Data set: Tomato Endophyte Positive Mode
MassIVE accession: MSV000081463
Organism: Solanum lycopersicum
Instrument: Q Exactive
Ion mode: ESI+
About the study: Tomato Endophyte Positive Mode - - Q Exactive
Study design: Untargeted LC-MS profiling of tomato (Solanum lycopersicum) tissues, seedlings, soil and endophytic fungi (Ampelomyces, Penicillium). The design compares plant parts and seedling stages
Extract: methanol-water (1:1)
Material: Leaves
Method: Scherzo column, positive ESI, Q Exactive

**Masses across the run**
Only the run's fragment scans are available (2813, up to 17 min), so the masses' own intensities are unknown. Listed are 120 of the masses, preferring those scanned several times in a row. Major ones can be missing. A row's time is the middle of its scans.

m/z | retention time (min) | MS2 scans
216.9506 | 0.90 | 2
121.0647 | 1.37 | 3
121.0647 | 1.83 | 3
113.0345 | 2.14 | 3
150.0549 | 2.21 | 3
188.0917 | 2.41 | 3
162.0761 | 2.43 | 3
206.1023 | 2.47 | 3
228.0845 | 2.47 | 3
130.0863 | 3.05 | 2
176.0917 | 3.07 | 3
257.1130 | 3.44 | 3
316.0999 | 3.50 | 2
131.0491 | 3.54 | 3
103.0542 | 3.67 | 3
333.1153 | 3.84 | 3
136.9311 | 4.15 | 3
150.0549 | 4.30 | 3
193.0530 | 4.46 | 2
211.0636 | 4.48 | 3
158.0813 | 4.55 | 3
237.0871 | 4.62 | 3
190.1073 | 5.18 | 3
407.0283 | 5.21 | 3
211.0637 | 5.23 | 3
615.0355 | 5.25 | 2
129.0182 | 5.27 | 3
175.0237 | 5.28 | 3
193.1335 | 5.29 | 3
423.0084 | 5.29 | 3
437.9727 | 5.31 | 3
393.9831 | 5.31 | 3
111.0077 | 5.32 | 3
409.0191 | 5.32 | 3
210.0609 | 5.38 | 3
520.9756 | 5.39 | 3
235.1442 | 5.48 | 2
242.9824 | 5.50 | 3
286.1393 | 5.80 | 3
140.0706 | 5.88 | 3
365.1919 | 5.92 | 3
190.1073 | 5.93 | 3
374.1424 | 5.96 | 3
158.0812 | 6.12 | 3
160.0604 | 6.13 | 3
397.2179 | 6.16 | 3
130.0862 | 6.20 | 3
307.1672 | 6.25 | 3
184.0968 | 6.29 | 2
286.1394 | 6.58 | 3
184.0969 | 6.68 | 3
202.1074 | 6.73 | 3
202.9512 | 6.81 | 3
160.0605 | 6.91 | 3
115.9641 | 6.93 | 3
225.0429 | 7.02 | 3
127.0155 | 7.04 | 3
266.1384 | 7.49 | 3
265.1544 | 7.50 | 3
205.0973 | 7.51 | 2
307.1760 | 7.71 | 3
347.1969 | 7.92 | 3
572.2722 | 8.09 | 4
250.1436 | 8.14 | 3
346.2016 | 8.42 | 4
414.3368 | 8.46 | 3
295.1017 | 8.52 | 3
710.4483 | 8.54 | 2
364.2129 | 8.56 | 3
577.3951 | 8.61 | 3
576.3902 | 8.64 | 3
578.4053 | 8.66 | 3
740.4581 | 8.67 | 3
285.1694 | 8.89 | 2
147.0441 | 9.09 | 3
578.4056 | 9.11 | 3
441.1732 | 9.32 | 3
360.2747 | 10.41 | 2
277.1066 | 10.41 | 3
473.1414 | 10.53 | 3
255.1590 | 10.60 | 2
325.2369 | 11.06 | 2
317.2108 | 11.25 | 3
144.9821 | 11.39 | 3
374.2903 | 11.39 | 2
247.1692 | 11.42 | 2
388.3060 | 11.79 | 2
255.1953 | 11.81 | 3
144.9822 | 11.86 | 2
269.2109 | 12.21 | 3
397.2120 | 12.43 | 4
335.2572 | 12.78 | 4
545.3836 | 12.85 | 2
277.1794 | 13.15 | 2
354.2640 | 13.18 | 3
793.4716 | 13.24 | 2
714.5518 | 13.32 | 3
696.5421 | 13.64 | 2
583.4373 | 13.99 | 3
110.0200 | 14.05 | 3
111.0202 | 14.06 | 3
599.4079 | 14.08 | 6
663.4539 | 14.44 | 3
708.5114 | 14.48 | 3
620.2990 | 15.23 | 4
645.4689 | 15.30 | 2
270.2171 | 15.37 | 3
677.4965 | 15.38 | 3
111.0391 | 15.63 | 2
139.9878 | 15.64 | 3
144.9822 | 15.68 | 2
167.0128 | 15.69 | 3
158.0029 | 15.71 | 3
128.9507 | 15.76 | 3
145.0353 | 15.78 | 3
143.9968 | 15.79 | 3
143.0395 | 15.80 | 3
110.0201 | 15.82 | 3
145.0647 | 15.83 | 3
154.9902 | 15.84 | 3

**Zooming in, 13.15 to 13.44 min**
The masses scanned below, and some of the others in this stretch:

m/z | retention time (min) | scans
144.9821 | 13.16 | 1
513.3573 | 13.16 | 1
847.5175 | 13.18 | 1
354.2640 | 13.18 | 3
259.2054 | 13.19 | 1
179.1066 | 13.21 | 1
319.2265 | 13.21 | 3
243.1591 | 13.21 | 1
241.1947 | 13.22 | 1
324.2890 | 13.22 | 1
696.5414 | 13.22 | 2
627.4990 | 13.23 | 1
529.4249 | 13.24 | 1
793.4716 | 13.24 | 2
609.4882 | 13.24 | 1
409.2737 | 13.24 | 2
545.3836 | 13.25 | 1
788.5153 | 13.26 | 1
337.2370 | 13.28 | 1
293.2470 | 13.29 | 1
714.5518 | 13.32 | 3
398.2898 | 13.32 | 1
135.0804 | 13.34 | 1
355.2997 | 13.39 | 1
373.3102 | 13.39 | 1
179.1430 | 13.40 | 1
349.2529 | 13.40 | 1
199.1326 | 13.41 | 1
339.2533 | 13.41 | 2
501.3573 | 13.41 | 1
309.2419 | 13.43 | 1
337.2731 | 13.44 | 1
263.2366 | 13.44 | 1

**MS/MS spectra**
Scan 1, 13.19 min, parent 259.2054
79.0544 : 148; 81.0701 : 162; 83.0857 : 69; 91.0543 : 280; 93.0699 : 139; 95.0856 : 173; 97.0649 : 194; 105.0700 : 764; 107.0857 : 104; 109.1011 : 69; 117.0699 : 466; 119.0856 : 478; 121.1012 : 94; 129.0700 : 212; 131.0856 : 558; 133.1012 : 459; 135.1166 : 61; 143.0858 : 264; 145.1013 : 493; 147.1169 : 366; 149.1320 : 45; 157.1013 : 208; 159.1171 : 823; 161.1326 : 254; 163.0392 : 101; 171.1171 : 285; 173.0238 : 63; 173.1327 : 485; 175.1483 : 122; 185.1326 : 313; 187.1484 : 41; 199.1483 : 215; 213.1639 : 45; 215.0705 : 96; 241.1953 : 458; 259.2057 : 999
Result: Composition C18H27O+; not identified further. Likely class: Fatty Acyls.
Peaks: m/z 259.2057 C18H27O+ (precursor); m/z 241.1953 C18H25+; m/z 213.1639 C16H21+; m/z 199.1483 C15H19+; m/z 187.1484 C14H19+; m/z 185.1326 C14H17+; m/z 175.1483 C13H19+; m/z 173.1327 C13H17+; m/z 171.1171 C13H15+; m/z 161.1326 C12H17+; m/z 159.1171 C12H15+; m/z 157.1013 C12H13+; m/z 149.1320 C11H17+; m/z 147.1169 C11H15+; m/z 145.1013 C11H13+; m/z 143.0858 C11H11+; m/z 135.1166 C10H15+; m/z 133.1012 C10H13+; m/z 131.0856 C10H11+; m/z 129.0700 C10H9+; m/z 121.1012 C9H13+; m/z 119.0856 C9H11+; m/z 117.0699 C9H9+; m/z 109.1011 C8H13+; m/z 107.0857 C8H11+; m/z 105.0700 C8H9+; m/z 97.0649 C6H9O+; m/z 95.0856 C7H11+; m/z 93.0699 C7H9+; m/z 91.0543 C7H7+; m/z 83.0857 C6H11+; m/z 81.0701 C6H9+; m/z 79.0544 C6H7+

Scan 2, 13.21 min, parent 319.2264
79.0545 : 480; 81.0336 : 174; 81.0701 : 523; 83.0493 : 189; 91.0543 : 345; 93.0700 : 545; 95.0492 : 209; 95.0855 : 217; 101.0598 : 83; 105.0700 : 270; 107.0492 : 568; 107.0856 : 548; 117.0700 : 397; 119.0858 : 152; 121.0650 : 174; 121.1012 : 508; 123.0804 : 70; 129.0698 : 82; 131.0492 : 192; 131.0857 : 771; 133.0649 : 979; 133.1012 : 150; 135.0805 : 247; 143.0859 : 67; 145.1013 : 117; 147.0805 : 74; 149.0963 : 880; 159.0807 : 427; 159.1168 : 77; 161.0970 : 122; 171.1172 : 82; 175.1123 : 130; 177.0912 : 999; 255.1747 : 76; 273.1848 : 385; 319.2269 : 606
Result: Composition C20H31O3+; not identified further.
Peaks: m/z 319.2269 C20H31O3+ (precursor); m/z 273.1848 C18H25O2+; m/z 255.1747 C18H23O+; m/z 177.0912 C11H13O2+; m/z 175.1123 C12H15O+; m/z 171.1172 C13H15+; m/z 161.0970 C11H13O+; m/z 159.1168 C12H15+; m/z 159.0807 C11H11O+; m/z 149.0963 C10H13O+; m/z 147.0805 C10H11O+; m/z 145.1013 C11H13+; m/z 143.0859 C11H11+; m/z 135.0805 C9H11O+; m/z 133.1012 C10H13+; m/z 133.0649 C9H9O+; m/z 131.0857 C10H11+; m/z 131.0492 C9H7O+; m/z 129.0698 C10H9+; m/z 123.0804 C8H11O+; m/z 121.1012 C9H13+; m/z 121.0650 C8H9O+; m/z 119.0858 C9H11+; m/z 117.0700 C9H9+; m/z 107.0856 C8H11+; m/z 107.0492 C7H7O+; m/z 105.0700 C8H9+; m/z 101.0598 C5H9O2+; m/z 95.0855 C7H11+; m/z 95.0492 C6H7O+; m/z 93.0700 C7H9+; m/z 91.0543 C7H7+; m/z 83.0493 C5H7O+; m/z 81.0701 C6H9+; m/z 81.0336 C5H5O+; m/z 79.0545 C6H7+

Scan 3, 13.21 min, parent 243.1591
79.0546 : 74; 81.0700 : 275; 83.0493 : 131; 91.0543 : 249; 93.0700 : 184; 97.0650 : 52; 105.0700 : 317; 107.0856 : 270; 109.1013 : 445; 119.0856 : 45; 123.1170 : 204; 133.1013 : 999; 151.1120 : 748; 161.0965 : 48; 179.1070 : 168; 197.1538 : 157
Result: C13H23O4+; most likely C13H22O4 as [M+H]+. No structure assigned.
Peaks: m/z 197.1538 C12H21O2+; m/z 179.1070 C11H15O2+; m/z 161.0965 C11H13O+; m/z 151.1120 C10H15O+; m/z 133.1013 C10H13+; m/z 123.1170 C9H15+; m/z 119.0856 C9H11+; m/z 109.1013 C8H13+; m/z 107.0856 C8H11+; m/z 105.0700 C8H9+; m/z 97.0650 C6H9O+; m/z 93.0700 C7H9+; m/z 91.0543 C7H7+; m/z 83.0493 C5H7O+; m/z 81.0700 C6H9+; m/z 79.0546 C6H7+

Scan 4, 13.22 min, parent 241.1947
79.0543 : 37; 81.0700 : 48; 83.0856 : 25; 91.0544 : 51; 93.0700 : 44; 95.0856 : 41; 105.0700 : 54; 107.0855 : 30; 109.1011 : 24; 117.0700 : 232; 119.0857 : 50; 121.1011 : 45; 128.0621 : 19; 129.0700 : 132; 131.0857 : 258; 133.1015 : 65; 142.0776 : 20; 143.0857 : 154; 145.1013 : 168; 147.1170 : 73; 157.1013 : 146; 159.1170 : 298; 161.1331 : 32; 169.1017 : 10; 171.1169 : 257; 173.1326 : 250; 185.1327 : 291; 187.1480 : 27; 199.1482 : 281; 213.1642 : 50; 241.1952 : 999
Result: Composition C18H25+; not identified further.
Peaks: m/z 241.1952 C18H25+ (precursor); m/z 213.1642 C16H21+; m/z 199.1482 C15H19+; m/z 187.1480 C14H19+; m/z 185.1327 C14H17+; m/z 173.1326 C13H17+; m/z 171.1169 C13H15+; m/z 161.1331 C12H17+; m/z 159.1170 C12H15+; m/z 157.1013 C12H13+; m/z 147.1170 C11H15+; m/z 145.1013 C11H13+; m/z 143.0857 C11H11+; m/z 133.1015 C10H13+; m/z 131.0857 C10H11+; m/z 129.0700 C10H9+; m/z 121.1011 C9H13+; m/z 119.0857 C9H11+; m/z 117.0700 C9H9+; m/z 109.1011 C8H13+; m/z 107.0855 C8H11+; m/z 105.0700 C8H9+; m/z 95.0856 C7H11+; m/z 93.0700 C7H9+; m/z 91.0544 C7H7+; m/z 83.0856 C6H11+; m/z 81.0700 C6H9+; m/z 79.0543 C6H7+

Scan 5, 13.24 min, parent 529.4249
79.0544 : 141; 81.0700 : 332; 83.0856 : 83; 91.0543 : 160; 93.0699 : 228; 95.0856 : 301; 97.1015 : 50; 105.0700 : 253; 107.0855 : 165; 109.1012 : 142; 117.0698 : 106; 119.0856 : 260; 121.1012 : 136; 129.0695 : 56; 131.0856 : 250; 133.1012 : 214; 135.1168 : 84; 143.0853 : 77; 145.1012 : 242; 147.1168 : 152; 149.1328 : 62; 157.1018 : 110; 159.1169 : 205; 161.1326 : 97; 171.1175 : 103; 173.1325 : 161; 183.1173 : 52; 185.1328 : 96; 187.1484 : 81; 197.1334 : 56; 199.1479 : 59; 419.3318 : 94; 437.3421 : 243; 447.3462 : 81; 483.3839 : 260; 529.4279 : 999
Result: Composition C34H57O4+; not identified further.
Peaks: m/z 529.4279 C34H57O4+ (precursor); m/z 483.3839 C32H51O3+; m/z 447.3462 C28H47O4+; m/z 199.1479 C15H19+; m/z 197.1334 C15H17+; m/z 187.1484 C14H19+; m/z 185.1328 C14H17+; m/z 183.1173 C14H15+; m/z 173.1325 C13H17+; m/z 171.1175 C13H15+; m/z 161.1326 C12H17+; m/z 159.1169 C12H15+; m/z 157.1018 C12H13+; m/z 149.1328 C11H17+; m/z 147.1168 C11H15+; m/z 145.1012 C11H13+; m/z 143.0853 C11H11+; m/z 135.1168 C10H15+; m/z 133.1012 C10H13+; m/z 131.0856 C10H11+; m/z 129.0695 C10H9+; m/z 121.1012 C9H13+; m/z 119.0856 C9H11+; m/z 117.0698 C9H9+; m/z 109.1012 C8H13+; m/z 107.0855 C8H11+; m/z 105.0700 C8H9+; m/z 97.1015 C7H13+; m/z 95.0856 C7H11+; m/z 93.0699 C7H9+; m/z 91.0543 C7H7+; m/z 83.0856 C6H11+; m/z 81.0700 C6H9+; m/z 79.0544 C6H7+

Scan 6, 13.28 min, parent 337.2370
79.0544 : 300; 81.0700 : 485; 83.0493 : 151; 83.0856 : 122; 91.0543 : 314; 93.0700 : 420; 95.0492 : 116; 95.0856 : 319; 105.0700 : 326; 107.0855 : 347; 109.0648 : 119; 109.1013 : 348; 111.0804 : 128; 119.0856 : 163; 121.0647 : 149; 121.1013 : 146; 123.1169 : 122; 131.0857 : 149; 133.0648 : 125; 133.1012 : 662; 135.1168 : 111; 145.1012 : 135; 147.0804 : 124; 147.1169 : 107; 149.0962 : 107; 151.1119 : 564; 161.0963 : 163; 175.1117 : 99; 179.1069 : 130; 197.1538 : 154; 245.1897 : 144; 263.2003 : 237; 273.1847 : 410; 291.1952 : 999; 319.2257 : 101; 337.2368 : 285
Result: Composition C20H33O4+; not identified further.
Peaks: m/z 337.2368 C20H33O4+ (precursor); m/z 319.2257 C20H31O3+; m/z 291.1952 C18H27O3+; m/z 273.1847 C18H25O2+; m/z 263.2003 C17H27O2+; m/z 245.1897 C17H25O+; m/z 197.1538 C12H21O2+; m/z 179.1069 C11H15O2+; m/z 175.1117 C12H15O+; m/z 161.0963 C11H13O+; m/z 151.1119 C10H15O+; m/z 149.0962 C10H13O+; m/z 147.1169 C11H15+; m/z 147.0804 C10H11O+; m/z 145.1012 C11H13+; m/z 135.1168 C10H15+; m/z 133.1012 C10H13+; m/z 133.0648 C9H9O+; m/z 131.0857 C10H11+; m/z 123.1169 C9H15+; m/z 121.1013 C9H13+; m/z 121.0647 C8H9O+; m/z 119.0856 C9H11+; m/z 111.0804 C7H11O+; m/z 109.1013 C8H13+; m/z 109.0648 C7H9O+; m/z 107.0855 C8H11+; m/z 105.0700 C8H9+; m/z 95.0856 C7H11+; m/z 95.0492 C6H7O+; m/z 93.0700 C7H9+; m/z 91.0543 C7H7+; m/z 83.0856 C6H11+; m/z 83.0493 C5H7O+; m/z 81.0700 C6H9+; m/z 79.0544 C6H7+

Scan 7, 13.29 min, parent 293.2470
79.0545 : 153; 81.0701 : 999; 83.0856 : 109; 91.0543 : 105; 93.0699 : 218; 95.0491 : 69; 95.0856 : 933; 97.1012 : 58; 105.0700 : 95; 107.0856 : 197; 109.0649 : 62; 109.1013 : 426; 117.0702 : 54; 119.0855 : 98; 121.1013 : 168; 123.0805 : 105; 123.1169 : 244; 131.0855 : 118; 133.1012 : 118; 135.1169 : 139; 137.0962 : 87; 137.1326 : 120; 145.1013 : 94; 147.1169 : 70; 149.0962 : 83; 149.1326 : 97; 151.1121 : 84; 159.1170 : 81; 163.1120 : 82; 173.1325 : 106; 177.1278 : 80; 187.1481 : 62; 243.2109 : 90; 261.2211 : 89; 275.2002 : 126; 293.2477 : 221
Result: C19H33O2+; most likely C19H32O2 as [M+H]+. No structure assigned. Likely class: Fatty Acyls.
Peaks: m/z 293.2477 C19H33O2+ (precursor); m/z 261.2211 C18H29O+; m/z 243.2109 C18H27+; m/z 177.1278 C12H17O+; m/z 163.1120 C11H15O+; m/z 159.1170 C12H15+; m/z 151.1121 C10H15O+; m/z 149.1326 C11H17+; m/z 149.0962 C10H13O+; m/z 147.1169 C11H15+; m/z 145.1013 C11H13+; m/z 137.1326 C10H17+; m/z 137.0962 C9H13O+; m/z 135.1169 C10H15+; m/z 133.1012 C10H13+; m/z 131.0855 C10H11+; m/z 123.1169 C9H15+; m/z 123.0805 C8H11O+; m/z 121.1013 C9H13+; m/z 119.0855 C9H11+; m/z 117.0702 C9H9+; m/z 109.1013 C8H13+; m/z 109.0649 C7H9O+; m/z 107.0856 C8H11+; m/z 105.0700 C8H9+; m/z 97.1012 C7H13+; m/z 95.0856 C7H11+; m/z 95.0491 C6H7O+; m/z 93.0699 C7H9+; m/z 91.0543 C7H7+; m/z 83.0856 C6H11+; m/z 81.0701 C6H9+; m/z 79.0545 C6H7+

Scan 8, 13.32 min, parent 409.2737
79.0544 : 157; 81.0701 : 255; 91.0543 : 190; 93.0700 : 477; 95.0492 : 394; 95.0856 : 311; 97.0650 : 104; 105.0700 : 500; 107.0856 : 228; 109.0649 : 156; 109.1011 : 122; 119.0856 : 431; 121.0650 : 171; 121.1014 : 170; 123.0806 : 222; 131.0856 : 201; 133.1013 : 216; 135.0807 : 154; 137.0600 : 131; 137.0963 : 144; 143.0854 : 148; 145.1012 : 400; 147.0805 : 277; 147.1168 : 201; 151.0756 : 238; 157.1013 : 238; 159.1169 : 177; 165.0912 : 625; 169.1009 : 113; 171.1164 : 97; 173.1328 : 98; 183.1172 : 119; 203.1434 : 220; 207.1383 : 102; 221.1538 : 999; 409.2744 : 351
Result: Composition C27H37O3+; not identified further.
Peaks: m/z 409.2744 C27H37O3+ (precursor); m/z 221.1538 C14H21O2+; m/z 207.1383 C13H19O2+; m/z 203.1434 C14H19O+; m/z 183.1172 C14H15+; m/z 173.1328 C13H17+; m/z 171.1164 C13H15+; m/z 169.1009 C13H13+; m/z 165.0912 C10H13O2+; m/z 159.1169 C12H15+; m/z 157.1013 C12H13+; m/z 151.0756 C9H11O2+; m/z 147.1168 C11H15+; m/z 147.0805 C10H11O+; m/z 145.1012 C11H13+; m/z 143.0854 C11H11+; m/z 137.0963 C9H13O+; m/z 137.0600 C8H9O2+; m/z 135.0807 C9H11O+; m/z 133.1013 C10H13+; m/z 131.0856 C10H11+; m/z 123.0806 C8H11O+; m/z 121.1014 C9H13+; m/z 121.0650 C8H9O+; m/z 119.0856 C9H11+; m/z 109.1011 C8H13+; m/z 109.0649 C7H9O+; m/z 107.0856 C8H11+; m/z 105.0700 C8H9+; m/z 97.0650 C6H9O+; m/z 95.0856 C7H11+; m/z 95.0492 C6H7O+; m/z 93.0700 C7H9+; m/z 91.0543 C7H7+; m/z 81.0701 C6H9+; m/z 79.0544 C6H7+

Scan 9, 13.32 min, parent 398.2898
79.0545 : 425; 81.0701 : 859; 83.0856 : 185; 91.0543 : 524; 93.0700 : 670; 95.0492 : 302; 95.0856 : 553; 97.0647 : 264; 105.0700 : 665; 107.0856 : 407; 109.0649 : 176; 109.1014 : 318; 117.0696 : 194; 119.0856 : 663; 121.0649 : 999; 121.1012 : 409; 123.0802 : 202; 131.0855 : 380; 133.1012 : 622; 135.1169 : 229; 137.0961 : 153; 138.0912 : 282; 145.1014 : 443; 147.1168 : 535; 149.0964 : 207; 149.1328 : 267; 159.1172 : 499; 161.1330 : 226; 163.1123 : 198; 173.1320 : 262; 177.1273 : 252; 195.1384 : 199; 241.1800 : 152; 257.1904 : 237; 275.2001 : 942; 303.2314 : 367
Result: Composition C22H40NO5+; not identified further.
Peaks: m/z 303.2314 C20H31O2+; m/z 241.1800 C14H25O3+; m/z 195.1384 C12H19O2+; m/z 177.1273 C12H17O+; m/z 173.1320 C13H17+; m/z 163.1123 C11H15O+; m/z 161.1330 C12H17+; m/z 159.1172 C12H15+; m/z 149.1328 C11H17+; m/z 149.0964 C10H13O+; m/z 147.1168 C11H15+; m/z 145.1014 C11H13+; m/z 137.0961 C9H13O+; m/z 135.1169 C10H15+; m/z 133.1012 C10H13+; m/z 131.0855 C10H11+; m/z 123.0802 C8H11O+; m/z 121.1012 C9H13+; m/z 121.0649 C8H9O+; m/z 119.0856 C9H11+; m/z 117.0696 C9H9+; m/z 109.1014 C8H13+; m/z 109.0649 C7H9O+; m/z 107.0856 C8H11+; m/z 105.0700 C8H9+; m/z 97.0647 C6H9O+; m/z 95.0856 C7H11+; m/z 95.0492 C6H7O+; m/z 93.0700 C7H9+; m/z 91.0543 C7H7+; m/z 83.0856 C6H11+; m/z 81.0701 C6H9+; m/z 79.0545 C6H7+

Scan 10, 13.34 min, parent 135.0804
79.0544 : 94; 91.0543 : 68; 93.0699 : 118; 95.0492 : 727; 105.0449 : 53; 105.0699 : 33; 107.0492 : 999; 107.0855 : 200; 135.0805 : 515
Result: Composition C9H11O+; not identified further.
Peaks: m/z 135.0805 C9H11O+ (precursor); m/z 107.0855 C8H11+; m/z 107.0492 C7H7O+; m/z 95.0492 C6H7O+; m/z 93.0699 C7H9+; m/z 91.0543 C7H7+; m/z 79.0544 C6H7+

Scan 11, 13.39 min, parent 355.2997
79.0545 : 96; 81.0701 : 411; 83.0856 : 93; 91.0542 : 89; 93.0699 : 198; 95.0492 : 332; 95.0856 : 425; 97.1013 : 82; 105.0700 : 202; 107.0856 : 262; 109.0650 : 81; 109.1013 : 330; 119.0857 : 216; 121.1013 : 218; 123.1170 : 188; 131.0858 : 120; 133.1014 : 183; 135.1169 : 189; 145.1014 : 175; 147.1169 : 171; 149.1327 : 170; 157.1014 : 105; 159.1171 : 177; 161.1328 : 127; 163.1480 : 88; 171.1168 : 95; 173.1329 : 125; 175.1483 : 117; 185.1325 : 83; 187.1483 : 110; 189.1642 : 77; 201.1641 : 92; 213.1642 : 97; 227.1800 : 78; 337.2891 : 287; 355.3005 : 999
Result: Composition C25H39O+; not identified further.
Peaks: m/z 355.3005 C25H39O+ (precursor); m/z 337.2891 C25H37+; m/z 227.1800 C17H23+; m/z 213.1642 C16H21+; m/z 201.1641 C15H21+; m/z 189.1642 C14H21+; m/z 187.1483 C14H19+; m/z 185.1325 C14H17+; m/z 175.1483 C13H19+; m/z 173.1329 C13H17+; m/z 171.1168 C13H15+; m/z 163.1480 C12H19+; m/z 161.1328 C12H17+; m/z 159.1171 C12H15+; m/z 157.1014 C12H13+; m/z 149.1327 C11H17+; m/z 147.1169 C11H15+; m/z 145.1014 C11H13+; m/z 135.1169 C10H15+; m/z 133.1014 C10H13+; m/z 131.0858 C10H11+; m/z 123.1170 C9H15+; m/z 121.1013 C9H13+; m/z 119.0857 C9H11+; m/z 109.1013 C8H13+; m/z 109.0650 C7H9O+; m/z 107.0856 C8H11+; m/z 105.0700 C8H9+; m/z 97.1013 C7H13+; m/z 95.0856 C7H11+; m/z 95.0492 C6H7O+; m/z 93.0699 C7H9+; m/z 91.0542 C7H7+; m/z 83.0856 C6H11+; m/z 81.0701 C6H9+; m/z 79.0545 C6H7+

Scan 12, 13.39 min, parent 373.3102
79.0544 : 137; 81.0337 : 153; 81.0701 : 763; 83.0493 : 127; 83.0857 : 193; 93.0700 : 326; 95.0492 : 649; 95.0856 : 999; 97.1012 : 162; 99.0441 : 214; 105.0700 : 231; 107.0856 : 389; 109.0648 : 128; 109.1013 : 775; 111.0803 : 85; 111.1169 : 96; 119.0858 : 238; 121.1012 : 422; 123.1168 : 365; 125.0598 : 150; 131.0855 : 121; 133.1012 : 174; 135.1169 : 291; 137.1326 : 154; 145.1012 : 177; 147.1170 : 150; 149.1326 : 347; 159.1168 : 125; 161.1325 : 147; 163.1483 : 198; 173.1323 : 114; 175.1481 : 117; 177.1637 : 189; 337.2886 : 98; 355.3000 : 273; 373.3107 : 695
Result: Composition C25H41O2+; not identified further. Likely class: Prenol lipids.
Peaks: m/z 373.3107 C25H41O2+ (precursor); m/z 355.3000 C25H39O+; m/z 337.2886 C25H37+; m/z 177.1637 C13H21+; m/z 175.1481 C13H19+; m/z 173.1323 C13H17+; m/z 163.1483 C12H19+; m/z 161.1325 C12H17+; m/z 159.1168 C12H15+; m/z 149.1326 C11H17+; m/z 147.1170 C11H15+; m/z 145.1012 C11H13+; m/z 137.1326 C10H17+; m/z 135.1169 C10H15+; m/z 133.1012 C10H13+; m/z 131.0855 C10H11+; m/z 125.0598 C7H9O2+; m/z 123.1168 C9H15+; m/z 121.1012 C9H13+; m/z 119.0858 C9H11+; m/z 111.1169 C8H15+; m/z 111.0803 C7H11O+; m/z 109.1013 C8H13+; m/z 109.0648 C7H9O+; m/z 107.0856 C8H11+; m/z 105.0700 C8H9+; m/z 99.0441 C5H7O2+; m/z 97.1012 C7H13+; m/z 95.0856 C7H11+; m/z 95.0492 C6H7O+; m/z 93.0700 C7H9+; m/z 83.0857 C6H11+; m/z 83.0493 C5H7O+; m/z 81.0701 C6H9+; m/z 81.0337 C5H5O+; m/z 79.0544 C6H7+

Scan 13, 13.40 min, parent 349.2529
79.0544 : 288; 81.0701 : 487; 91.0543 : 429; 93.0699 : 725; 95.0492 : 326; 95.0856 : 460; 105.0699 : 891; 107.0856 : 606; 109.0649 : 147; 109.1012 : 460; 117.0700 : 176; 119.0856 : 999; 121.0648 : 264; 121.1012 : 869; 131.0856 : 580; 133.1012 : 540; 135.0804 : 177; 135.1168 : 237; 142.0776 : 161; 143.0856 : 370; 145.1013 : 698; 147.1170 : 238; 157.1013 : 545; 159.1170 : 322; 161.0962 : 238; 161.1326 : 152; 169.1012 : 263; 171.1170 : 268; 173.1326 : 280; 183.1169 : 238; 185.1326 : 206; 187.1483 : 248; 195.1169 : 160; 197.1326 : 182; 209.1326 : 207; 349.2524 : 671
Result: Composition C25H33O+; not identified further.
Peaks: m/z 349.2524 C25H33O+ (precursor); m/z 209.1326 C16H17+; m/z 197.1326 C15H17+; m/z 195.1169 C15H15+; m/z 187.1483 C14H19+; m/z 185.1326 C14H17+; m/z 183.1169 C14H15+; m/z 173.1326 C13H17+; m/z 171.1170 C13H15+; m/z 169.1012 C13H13+; m/z 161.1326 C12H17+; m/z 161.0962 C11H13O+; m/z 159.1170 C12H15+; m/z 157.1013 C12H13+; m/z 147.1170 C11H15+; m/z 145.1013 C11H13+; m/z 143.0856 C11H11+; m/z 142.0776 C11H10+•; m/z 135.1168 C10H15+; m/z 135.0804 C9H11O+; m/z 133.1012 C10H13+; m/z 131.0856 C10H11+; m/z 121.1012 C9H13+; m/z 121.0648 C8H9O+; m/z 119.0856 C9H11+; m/z 117.0700 C9H9+; m/z 109.1012 C8H13+; m/z 109.0649 C7H9O+; m/z 107.0856 C8H11+; m/z 105.0699 C8H9+; m/z 95.0856 C7H11+; m/z 95.0492 C6H7O+; m/z 93.0699 C7H9+; m/z 91.0543 C7H7+; m/z 81.0701 C6H9+; m/z 79.0544 C6H7+
Structure candidates, most likely first: CC(C=O)=CC=CC=C(C)C=CC=C(C)C=CC1C(C)=CC(O)CC1(C)C as [M+H-H2O]+: 0.09; CC(C=O)=CC=CC=C(C)C=CC=C(C)C=CC1C(C)=CC=CC1(C)C as [M+H]+ (in silico): 0.04; CC(C)=CC=CC(C)=CC=CC(C)=CC=CC=C(C)C=CC=C(C)C=O as [M+H]+ (in silico): 0.03; none of these: 0.84

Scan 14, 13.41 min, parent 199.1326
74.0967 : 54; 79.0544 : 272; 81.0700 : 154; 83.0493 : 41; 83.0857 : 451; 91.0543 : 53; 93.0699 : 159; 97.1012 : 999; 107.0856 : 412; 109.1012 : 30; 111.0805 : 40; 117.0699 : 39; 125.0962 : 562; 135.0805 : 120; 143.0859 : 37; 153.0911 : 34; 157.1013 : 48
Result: Composition C11H19O3+; not identified further.
Peaks: m/z 135.0805 C9H11O+; m/z 125.0962 C8H13O+; m/z 111.0805 C7H11O+; m/z 107.0856 C8H11+; m/z 97.1012 C7H13+; m/z 93.0699 C7H9+; m/z 91.0543 C7H7+; m/z 83.0857 C6H11+; m/z 83.0493 C5H7O+; m/z 81.0700 C6H9+; m/z 79.0544 C6H7+
Structure candidates for C11H20O4 [M+H-H2O]+, most likely first: azelaic acid monoethyl ester, CCOC(=O)CCCCCCCC(=O)O: 0.16; none of these: 0.84

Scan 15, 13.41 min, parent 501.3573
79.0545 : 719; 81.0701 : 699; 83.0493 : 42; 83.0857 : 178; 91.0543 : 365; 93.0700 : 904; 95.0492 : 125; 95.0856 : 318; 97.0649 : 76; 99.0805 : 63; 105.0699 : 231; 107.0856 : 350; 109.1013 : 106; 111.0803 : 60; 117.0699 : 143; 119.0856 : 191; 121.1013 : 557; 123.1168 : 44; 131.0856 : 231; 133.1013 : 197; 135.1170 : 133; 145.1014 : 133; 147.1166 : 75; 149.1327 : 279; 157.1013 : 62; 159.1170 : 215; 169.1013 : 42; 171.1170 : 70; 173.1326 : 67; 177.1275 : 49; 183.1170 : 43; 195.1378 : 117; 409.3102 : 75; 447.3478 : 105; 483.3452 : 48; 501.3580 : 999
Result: Composition C31H49O5+; not identified further.
Peaks: m/z 501.3580 C31H49O5+ (precursor); m/z 483.3452 C31H47O4+; m/z 447.3478 C28H47O4+; m/z 409.3102 C28H41O2+; m/z 195.1378 C12H19O2+; m/z 183.1170 C14H15+; m/z 177.1275 C12H17O+; m/z 173.1326 C13H17+; m/z 171.1170 C13H15+; m/z 169.1013 C13H13+; m/z 159.1170 C12H15+; m/z 157.1013 C12H13+; m/z 149.1327 C11H17+; m/z 147.1166 C11H15+; m/z 145.1014 C11H13+; m/z 135.1170 C10H15+; m/z 133.1013 C10H13+; m/z 131.0856 C10H11+; m/z 123.1168 C9H15+; m/z 121.1013 C9H13+; m/z 119.0856 C9H11+; m/z 117.0699 C9H9+; m/z 111.0803 C7H11O+; m/z 109.1013 C8H13+; m/z 107.0856 C8H11+; m/z 105.0699 C8H9+; m/z 99.0805 C6H11O+; m/z 97.0649 C6H9O+; m/z 95.0856 C7H11+; m/z 95.0492 C6H7O+; m/z 93.0700 C7H9+; m/z 91.0543 C7H7+; m/z 83.0857 C6H11+; m/z 83.0493 C5H7O+; m/z 81.0701 C6H9+; m/z 79.0545 C6H7+

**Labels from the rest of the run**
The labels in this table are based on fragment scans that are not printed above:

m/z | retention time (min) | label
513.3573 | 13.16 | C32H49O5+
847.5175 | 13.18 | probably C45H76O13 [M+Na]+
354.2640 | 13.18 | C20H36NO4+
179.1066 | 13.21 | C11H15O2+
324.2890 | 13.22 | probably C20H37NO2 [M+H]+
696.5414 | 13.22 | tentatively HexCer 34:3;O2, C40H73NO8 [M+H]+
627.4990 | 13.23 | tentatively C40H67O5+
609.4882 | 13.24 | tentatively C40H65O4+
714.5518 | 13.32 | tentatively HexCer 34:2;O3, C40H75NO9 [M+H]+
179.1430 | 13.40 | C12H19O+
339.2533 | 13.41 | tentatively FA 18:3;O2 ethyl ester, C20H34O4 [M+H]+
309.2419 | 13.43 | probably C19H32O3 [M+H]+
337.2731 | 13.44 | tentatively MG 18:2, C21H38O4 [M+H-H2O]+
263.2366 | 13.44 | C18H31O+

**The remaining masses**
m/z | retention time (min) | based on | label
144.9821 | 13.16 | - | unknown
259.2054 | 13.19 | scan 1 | C18H27O+
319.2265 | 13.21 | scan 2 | C20H31O3+
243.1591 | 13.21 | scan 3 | probably C13H22O4 [M+H]+
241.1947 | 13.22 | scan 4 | C18H25+
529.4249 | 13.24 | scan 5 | C34H57O4+
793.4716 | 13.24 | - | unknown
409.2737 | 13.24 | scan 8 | C27H37O3+
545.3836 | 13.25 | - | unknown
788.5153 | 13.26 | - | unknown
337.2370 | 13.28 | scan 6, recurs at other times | C20H33O4+ (perhaps background, or a peak's tail)
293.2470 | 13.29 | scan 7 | probably C19H32O2 [M+H]+
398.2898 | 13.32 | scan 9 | C22H40NO5+
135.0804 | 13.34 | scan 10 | C9H11O+
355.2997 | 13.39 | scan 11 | C25H39O+
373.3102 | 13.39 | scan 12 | C25H41O2+
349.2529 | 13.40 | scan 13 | C25H33O+
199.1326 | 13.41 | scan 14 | C11H19O3+
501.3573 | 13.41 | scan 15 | C31H49O5+